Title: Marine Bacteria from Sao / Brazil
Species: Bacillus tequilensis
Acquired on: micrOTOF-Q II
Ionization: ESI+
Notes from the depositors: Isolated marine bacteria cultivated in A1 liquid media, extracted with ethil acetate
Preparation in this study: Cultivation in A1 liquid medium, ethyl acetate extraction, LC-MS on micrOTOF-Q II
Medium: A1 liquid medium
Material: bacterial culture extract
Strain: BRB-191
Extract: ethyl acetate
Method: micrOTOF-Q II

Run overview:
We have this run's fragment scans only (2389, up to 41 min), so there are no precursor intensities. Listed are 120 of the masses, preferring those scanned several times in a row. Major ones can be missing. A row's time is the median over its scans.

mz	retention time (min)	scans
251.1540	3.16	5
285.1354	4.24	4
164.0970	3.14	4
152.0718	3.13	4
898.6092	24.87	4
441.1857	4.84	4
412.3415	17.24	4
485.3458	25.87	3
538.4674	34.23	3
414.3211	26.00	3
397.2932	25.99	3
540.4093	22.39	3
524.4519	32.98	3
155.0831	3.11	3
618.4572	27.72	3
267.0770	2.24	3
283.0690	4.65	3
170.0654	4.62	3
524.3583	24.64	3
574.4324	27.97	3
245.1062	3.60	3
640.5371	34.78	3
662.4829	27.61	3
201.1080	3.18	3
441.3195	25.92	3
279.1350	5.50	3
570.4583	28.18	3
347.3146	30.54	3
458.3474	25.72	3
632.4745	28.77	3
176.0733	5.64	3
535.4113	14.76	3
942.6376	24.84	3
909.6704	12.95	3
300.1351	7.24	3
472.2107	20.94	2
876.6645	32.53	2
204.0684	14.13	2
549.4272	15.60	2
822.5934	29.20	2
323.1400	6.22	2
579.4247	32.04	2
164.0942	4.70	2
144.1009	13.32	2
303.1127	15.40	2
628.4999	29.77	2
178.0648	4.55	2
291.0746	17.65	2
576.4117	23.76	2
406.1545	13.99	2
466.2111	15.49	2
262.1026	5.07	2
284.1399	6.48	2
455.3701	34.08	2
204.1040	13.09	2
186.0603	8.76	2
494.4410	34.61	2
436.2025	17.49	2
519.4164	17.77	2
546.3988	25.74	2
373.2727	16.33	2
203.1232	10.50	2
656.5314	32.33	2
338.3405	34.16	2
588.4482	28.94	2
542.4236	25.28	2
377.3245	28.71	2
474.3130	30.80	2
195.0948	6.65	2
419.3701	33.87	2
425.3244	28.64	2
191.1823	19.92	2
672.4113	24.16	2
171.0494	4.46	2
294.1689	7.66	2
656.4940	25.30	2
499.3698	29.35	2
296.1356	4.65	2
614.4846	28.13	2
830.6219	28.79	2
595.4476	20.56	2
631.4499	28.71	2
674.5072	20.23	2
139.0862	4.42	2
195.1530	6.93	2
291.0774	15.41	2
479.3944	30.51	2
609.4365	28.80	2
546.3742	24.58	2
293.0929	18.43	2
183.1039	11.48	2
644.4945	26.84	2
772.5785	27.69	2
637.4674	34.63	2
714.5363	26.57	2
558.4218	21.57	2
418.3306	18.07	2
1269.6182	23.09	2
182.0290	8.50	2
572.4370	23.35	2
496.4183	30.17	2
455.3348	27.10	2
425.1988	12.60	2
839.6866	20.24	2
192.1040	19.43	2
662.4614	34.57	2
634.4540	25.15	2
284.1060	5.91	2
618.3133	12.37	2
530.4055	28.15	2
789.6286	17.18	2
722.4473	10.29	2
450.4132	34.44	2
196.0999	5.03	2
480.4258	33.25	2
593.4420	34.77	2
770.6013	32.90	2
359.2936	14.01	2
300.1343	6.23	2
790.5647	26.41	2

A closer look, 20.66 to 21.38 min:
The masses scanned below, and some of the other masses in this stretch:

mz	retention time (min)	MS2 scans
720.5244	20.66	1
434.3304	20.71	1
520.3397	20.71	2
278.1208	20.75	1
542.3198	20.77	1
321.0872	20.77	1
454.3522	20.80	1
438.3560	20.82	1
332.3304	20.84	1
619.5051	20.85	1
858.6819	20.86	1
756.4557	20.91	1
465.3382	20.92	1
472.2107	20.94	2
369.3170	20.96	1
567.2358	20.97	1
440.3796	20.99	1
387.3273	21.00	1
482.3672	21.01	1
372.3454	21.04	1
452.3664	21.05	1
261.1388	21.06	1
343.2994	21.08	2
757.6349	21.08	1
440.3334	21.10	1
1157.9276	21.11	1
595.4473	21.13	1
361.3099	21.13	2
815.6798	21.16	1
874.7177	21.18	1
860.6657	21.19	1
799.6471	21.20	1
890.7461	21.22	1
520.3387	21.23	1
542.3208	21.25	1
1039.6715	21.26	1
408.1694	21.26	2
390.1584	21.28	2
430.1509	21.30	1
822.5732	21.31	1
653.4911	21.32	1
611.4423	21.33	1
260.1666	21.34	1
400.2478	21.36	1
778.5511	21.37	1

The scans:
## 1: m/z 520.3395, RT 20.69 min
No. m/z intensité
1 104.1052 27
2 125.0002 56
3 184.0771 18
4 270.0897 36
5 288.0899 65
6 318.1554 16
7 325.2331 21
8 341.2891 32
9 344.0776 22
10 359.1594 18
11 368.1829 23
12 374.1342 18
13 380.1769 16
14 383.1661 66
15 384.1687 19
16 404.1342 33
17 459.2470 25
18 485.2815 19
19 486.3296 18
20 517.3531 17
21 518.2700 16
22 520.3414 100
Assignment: Best ion formula, uncertain: C26H51NO7P+.

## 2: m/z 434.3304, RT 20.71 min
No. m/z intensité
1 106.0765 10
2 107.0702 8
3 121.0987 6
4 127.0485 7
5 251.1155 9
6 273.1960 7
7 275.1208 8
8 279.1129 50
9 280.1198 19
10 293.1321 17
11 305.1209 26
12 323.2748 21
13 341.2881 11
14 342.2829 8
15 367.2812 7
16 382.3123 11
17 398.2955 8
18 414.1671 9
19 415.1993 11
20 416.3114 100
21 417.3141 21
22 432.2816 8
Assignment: Fragment formulas: 416.3114 C26H42NO3+, 367.2812 C22H39O4+, 323.2748 C24H35+, 107.0702 C4H11O3+. Best ion formula, uncertain: C26H44NO4+.

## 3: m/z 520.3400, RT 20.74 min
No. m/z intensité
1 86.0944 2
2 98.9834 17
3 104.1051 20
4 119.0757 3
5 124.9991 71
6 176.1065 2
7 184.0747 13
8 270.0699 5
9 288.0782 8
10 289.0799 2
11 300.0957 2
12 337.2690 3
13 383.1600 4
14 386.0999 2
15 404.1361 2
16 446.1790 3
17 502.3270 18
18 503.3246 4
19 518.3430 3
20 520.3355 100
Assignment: Mass differences fit H2O to 502.3270. A weak lead: LPC 18:2, C26H50NO7P, [M+H]+.

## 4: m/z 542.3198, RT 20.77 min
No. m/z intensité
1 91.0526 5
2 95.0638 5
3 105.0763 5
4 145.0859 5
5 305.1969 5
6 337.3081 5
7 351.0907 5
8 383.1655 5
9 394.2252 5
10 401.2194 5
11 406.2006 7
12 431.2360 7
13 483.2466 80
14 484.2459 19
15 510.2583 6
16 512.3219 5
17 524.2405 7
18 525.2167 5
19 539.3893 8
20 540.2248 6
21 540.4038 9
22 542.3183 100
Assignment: Elutes with scan 3, and the two masses fit one molecule, C26H50NO7P, as [M+H]+ there and [M+Na]+ here. Mass differences fit C3H9N to 483.2466. A weak lead: LPC 18:2, C26H50NO7P, [M+Na]+. Another ion of the same compound would help confirm this.

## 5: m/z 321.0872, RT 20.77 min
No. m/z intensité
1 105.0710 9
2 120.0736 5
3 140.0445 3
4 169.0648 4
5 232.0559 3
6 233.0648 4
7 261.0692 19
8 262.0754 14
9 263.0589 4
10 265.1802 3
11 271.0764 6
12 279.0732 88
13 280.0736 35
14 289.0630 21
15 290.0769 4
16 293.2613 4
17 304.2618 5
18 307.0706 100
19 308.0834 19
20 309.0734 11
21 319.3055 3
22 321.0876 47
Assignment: Mass differences fit C2H2O to 279.0732. Peaks explained: 307.0706 C17H11N2O4+, 279.0732 C16H11N2O3+. Best ion formula, uncertain: C18H13N2O4+.

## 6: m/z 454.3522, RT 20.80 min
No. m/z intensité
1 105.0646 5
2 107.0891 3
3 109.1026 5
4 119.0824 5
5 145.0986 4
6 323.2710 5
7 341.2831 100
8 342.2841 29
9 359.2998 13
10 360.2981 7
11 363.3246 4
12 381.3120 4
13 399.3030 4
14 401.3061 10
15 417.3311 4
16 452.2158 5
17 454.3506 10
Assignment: Best ion formula, uncertain: C26H48NO5+.

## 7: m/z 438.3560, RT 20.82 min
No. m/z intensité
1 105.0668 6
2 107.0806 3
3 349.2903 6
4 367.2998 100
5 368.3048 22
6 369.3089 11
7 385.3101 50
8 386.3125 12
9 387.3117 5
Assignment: Likely formula C26H44O4 ([M+NH4]+, ion C26H48NO4+). Likely class: Steroids and steroid derivatives.
Possible structures for C26H44O4 [M+NH4]+ (probability): 18% CCC(=O)CCC(C)C1CCC2C3C(O)CC4CC(O)CCC4(C)C3CC(O)C12C | 3% CC(CCCC(C)(C)O)C1CCC2C(=CC=C3CC(O)C(O)C(O)C3)CCCC21C | 79% other

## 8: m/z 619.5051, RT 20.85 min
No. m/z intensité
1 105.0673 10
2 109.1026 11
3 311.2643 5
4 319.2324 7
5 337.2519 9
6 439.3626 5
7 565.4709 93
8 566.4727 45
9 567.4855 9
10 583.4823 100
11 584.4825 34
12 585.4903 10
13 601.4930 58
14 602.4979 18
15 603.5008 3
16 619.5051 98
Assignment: Best formula C37H66N2O5 as [M+H]+; not identified further.

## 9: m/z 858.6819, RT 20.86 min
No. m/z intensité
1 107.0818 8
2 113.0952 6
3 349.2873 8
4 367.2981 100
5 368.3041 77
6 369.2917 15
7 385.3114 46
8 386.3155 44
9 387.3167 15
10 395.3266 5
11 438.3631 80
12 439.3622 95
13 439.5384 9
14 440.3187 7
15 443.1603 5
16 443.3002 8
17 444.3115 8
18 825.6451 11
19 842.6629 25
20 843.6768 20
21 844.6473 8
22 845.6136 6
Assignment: Comes out with scan 7, and the two masses fit one molecule, C26H44O4, as [M+NH4]+ there and [2M+NH4]+ here. So this ion is probably C52H92NO8+.

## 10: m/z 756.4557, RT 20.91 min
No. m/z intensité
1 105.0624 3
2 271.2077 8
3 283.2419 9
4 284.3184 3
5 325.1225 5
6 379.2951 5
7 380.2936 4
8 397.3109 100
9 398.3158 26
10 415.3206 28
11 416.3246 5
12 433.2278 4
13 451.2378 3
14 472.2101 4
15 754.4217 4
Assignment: [M+NH4]+ of C39H62O13; a weak lead is Melongoside F, CC1CCC2(OC1)OC1CC3C4CC=C5CC(OC6OC(CO)C(O)C(O)C6OC6OC(CO)C(O)C(O)C6O)CCC5(C)C4CCC3(C)C1C2C or something close to it. Likely class: Steroids and steroid derivatives.
Possible structures for C39H62O13 [M+NH4]+ (probability): 28% Melongoside F, CC1CCC2(OC1)OC1CC3C4CC=C5CC(OC6OC(CO)C(O)C(O)C6OC6OC(CO)C(O)C(O)C6O)CCC5(C)C4CCC3(C)C1C2C | 25% Funkioside C, CC1CCC2(OC1)OC1CC3C4CC=C5CC(OC6OC(CO)C(OC7OC(CO)C(O)C(O)C7O)C(O)C6O)CCC5(C)C4CCC3(C)C1C2C | 18% CC1CCC2(OC1)OC1CC3C4CC=C5CC(OC6OC(CO)C(O)C(OC7OC(CO)C(O)C(O)C7O)C6O)CCC5(C)C4CCC3(C)C1C2C | 29% other

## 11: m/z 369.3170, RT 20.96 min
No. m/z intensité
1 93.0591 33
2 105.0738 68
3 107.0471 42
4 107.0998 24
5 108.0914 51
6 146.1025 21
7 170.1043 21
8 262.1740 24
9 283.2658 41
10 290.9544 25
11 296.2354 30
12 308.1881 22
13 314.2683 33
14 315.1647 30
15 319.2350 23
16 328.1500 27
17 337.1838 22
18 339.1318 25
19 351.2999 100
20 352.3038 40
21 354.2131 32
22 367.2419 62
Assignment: Best ion formula, uncertain: C26H41O+. Possibly formed in the source.

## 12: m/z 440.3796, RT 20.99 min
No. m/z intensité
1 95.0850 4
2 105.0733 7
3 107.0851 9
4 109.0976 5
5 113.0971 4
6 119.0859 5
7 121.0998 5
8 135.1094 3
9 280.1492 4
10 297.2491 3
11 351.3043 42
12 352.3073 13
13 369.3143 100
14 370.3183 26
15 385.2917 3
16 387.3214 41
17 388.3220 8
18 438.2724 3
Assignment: Assigned product ions: 369.3143 C26H41O+, 351.3043 C26H39+. Best ion formula, uncertain: C26H50NO4+. Likely class: Steroids and steroid derivatives.
Possible structures for C26H46O4 [M+NH4]+ (probability): 24% CC(CCC(C)(C)O)C1CCC2C3C(O)CC4CC(O)CCC4(C)C3CC(O)C12C | 14% CCC(O)CCC(C)C1CCC2C3C(O)CC4CC(O)CCC4(C)C3CC(O)C12C | 62% other

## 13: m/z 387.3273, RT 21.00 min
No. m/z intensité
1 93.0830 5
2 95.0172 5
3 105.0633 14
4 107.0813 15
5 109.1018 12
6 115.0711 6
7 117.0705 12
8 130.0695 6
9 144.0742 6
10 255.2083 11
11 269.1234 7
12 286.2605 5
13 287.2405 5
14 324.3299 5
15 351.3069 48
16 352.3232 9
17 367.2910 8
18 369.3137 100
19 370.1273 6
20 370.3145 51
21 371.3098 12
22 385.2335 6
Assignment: Mass differences fit H2O to 369.3137, 2 H2O to 351.3069. Assigned product ions: 369.3137 C26H41O+, 255.2083 C19H27+, 117.0705 C9H9+, 109.1018 C8H13+. Best ion formula, uncertain: C26H43O2+. Possibly formed in the source.

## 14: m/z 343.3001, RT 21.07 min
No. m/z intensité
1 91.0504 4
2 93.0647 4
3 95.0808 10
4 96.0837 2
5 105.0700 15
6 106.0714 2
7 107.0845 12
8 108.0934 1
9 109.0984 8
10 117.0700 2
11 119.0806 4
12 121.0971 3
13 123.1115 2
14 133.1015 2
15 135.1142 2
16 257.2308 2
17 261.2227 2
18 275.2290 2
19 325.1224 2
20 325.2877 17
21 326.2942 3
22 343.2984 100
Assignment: Mass differences fit H2O to 325.2877. Fragments: 325.2877 C24H37+, 107.0845 C8H11+, 105.0700 C8H9+. Best ion formula, uncertain: C24H39O+.

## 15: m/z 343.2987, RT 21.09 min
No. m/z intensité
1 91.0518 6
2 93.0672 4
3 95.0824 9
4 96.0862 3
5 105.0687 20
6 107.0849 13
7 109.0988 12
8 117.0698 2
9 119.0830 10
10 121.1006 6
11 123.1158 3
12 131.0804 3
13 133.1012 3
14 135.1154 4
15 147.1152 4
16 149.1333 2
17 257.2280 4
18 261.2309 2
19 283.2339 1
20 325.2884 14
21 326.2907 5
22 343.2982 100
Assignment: Mass differences fit H2O to 325.2884. Best ion formula, uncertain: C24H39O+.

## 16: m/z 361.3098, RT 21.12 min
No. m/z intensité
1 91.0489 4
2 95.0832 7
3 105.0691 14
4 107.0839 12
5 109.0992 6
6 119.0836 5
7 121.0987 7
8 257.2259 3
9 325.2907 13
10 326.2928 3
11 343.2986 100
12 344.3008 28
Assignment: Best ion formula, uncertain: C24H41O2+.

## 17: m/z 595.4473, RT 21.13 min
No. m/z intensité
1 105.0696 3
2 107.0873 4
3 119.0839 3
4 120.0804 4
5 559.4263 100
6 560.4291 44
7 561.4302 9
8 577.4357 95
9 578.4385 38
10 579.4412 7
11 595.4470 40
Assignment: Likely formula C37H58N2O4 ([M+H]+, ion C37H59N2O4+). Likely class: Steroids and steroid derivatives.
Possible structures for C37H58N2O4 [M+H]+ (probability): 14% CC(CCC(=O)NCCCCCNC(=O)Cc1ccccc1)C1CCC2C3CCC4CC(O)CCC4(C)C3CC(O)C12C (in silico) | 86% other

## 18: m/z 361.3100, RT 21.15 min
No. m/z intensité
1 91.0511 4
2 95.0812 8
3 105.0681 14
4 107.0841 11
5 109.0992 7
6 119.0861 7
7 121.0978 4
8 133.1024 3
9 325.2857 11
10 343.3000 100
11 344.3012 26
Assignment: Best ion formula, uncertain: C24H41O2+.

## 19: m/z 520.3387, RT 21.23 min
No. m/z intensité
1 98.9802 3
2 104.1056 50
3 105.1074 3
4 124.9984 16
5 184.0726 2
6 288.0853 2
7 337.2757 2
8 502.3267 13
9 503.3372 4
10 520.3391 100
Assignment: Mass differences fit H2O to 502.3267. A weak lead: LPC 18:2, C26H50NO7P, [M+H]+.

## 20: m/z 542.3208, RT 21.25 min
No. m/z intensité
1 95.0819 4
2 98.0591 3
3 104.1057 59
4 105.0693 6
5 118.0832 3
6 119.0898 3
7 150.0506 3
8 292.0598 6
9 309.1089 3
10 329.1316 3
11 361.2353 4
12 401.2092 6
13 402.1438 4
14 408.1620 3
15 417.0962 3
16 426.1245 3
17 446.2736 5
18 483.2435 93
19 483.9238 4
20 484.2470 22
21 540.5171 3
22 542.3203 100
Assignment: Elutes with scan 19, and together they fit one molecule, C26H50NO7P, as [M+H]+ there and [M+Na]+ here. Mass differences fit C3H9N to 483.2435. Fragments: 483.2435 C23H41NaO7P+, 401.2092 C20H34O6P+, 105.0693 C8H9+, 104.1057 C5H14NO+. A weak lead: LPC 18:2, C26H50NO7P, [M+Na]+.

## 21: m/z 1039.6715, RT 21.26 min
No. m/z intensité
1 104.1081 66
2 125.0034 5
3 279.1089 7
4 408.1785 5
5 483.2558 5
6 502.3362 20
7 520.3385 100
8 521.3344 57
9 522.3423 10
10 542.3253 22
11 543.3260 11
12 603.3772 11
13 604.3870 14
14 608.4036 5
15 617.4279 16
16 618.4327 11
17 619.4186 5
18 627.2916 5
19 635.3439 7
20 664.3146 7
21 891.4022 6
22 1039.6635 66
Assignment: Comes out with scan 19, and together they fit one molecule, C26H50NO7P, as [M+H]+ there and [2M+H]+ here. That would make the ion C52H101N2O14P2+.

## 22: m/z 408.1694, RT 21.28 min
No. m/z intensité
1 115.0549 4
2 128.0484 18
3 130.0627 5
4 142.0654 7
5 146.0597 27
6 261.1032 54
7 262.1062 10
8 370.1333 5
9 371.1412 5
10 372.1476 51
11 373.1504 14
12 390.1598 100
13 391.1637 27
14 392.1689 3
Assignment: Mass differences fit H2O to 390.1598, 2 H2O to 372.1476. Ranked ion formulas (unconfirmed): C17H30NO8S+, score 0.24.

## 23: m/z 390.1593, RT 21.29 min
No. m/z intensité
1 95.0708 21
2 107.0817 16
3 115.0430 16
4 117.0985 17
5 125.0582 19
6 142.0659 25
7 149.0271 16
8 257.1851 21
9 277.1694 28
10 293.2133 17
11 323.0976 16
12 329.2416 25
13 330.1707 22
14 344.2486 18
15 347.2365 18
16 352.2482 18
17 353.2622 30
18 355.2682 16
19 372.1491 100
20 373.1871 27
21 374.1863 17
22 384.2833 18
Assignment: Mass differences fit H2O to 372.1491. Ranked ion formulas (unconfirmed): C19H25N3O4P+, score 0.08.

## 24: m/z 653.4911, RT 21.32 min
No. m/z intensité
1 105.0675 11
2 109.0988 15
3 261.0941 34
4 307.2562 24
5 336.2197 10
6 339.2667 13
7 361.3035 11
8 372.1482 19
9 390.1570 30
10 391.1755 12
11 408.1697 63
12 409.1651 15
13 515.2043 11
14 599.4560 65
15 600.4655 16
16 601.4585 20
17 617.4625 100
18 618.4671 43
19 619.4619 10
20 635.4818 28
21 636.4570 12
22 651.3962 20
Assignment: Mass differences fit NH3 to 636.4570, H2O to 635.4818, 2 H2O to 617.4625, 3 H2O to 599.4560.

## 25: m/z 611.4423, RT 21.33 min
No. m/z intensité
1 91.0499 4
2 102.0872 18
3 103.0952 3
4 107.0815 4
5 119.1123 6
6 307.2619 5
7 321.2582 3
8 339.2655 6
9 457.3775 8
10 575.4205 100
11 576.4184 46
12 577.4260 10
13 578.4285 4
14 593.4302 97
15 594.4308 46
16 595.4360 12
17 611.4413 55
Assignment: Mass differences fit H2O to 593.4302, 2 H2O to 575.4205. Best ion formula, uncertain: C37H59N2O5+.

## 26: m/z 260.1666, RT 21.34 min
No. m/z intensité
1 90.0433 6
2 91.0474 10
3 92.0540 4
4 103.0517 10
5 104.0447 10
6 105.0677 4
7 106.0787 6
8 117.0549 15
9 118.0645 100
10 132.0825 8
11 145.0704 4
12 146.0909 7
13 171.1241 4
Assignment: Ranked ion formulas (unconfirmed): C16H22NO2+, score 0.27.

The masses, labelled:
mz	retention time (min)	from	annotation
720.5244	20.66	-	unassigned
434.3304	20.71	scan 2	tentatively C26H44NO4+
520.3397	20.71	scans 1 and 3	tentatively LPC 18:2, C26H50NO7P [M+H]+
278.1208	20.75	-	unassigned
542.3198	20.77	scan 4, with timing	probably [M+Na]+ of the molecule that gives 520.3397 (tentatively LPC 18:2)
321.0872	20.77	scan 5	tentatively C18H13N2O4+
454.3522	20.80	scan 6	tentatively C26H48NO5+
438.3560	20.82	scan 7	probably C26H44O4 [M+NH4]+
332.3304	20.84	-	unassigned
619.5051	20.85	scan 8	probably C37H66N2O5 [M+H]+
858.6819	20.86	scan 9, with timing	probably [2M+NH4]+ of the molecule that gives 438.3560 (C26H44O4)
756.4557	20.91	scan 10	tentatively Melongoside F or an isomer, C39H62O13 [M+NH4]+
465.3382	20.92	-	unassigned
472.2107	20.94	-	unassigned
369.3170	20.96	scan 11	tentatively C26H41O+
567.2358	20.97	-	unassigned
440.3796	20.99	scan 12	tentatively C26H50NO4+
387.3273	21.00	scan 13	tentatively C26H43O2+
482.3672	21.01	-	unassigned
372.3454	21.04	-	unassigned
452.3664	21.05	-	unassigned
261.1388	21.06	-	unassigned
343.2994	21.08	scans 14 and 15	tentatively C24H39O+
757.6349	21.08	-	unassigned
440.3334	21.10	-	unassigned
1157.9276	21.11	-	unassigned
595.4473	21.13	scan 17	probably C37H58N2O4 [M+H]+
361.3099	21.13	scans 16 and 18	tentatively C24H41O2+
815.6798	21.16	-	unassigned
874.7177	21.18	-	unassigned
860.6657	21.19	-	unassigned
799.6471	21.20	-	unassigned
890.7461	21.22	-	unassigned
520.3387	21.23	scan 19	tentatively LPC 18:2, C26H50NO7P [M+H]+
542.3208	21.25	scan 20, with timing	probably [M+Na]+ of the molecule that gives 520.3387 (tentatively LPC 18:2)
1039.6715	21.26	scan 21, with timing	probably [2M+H]+ of the molecule that gives 520.3387 (tentatively LPC 18:2)
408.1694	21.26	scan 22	unassigned
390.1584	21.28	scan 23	unassigned
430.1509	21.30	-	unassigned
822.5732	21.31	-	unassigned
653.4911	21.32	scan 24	unassigned
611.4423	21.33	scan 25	tentatively C37H59N2O5+
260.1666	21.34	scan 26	unassigned
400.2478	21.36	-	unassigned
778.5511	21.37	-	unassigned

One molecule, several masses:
- At 20.71 min, 2 masses probably come from one molecule, tentatively LPC 18:2 (C26H50NO7P): 520.3397 [M+H]+ and 542.3198 [M+Na]+.
- At 20.82 min, 2 masses probably come from one molecule, C26H44O4: 438.3560 [M+NH4]+ and 858.6819 [2M+NH4]+.
- At 21.23 min, 3 masses probably come from one molecule, tentatively LPC 18:2 (C26H50NO7P): 520.3387 [M+H]+, 542.3208 [M+Na]+ and 1039.6715 [2M+H]+.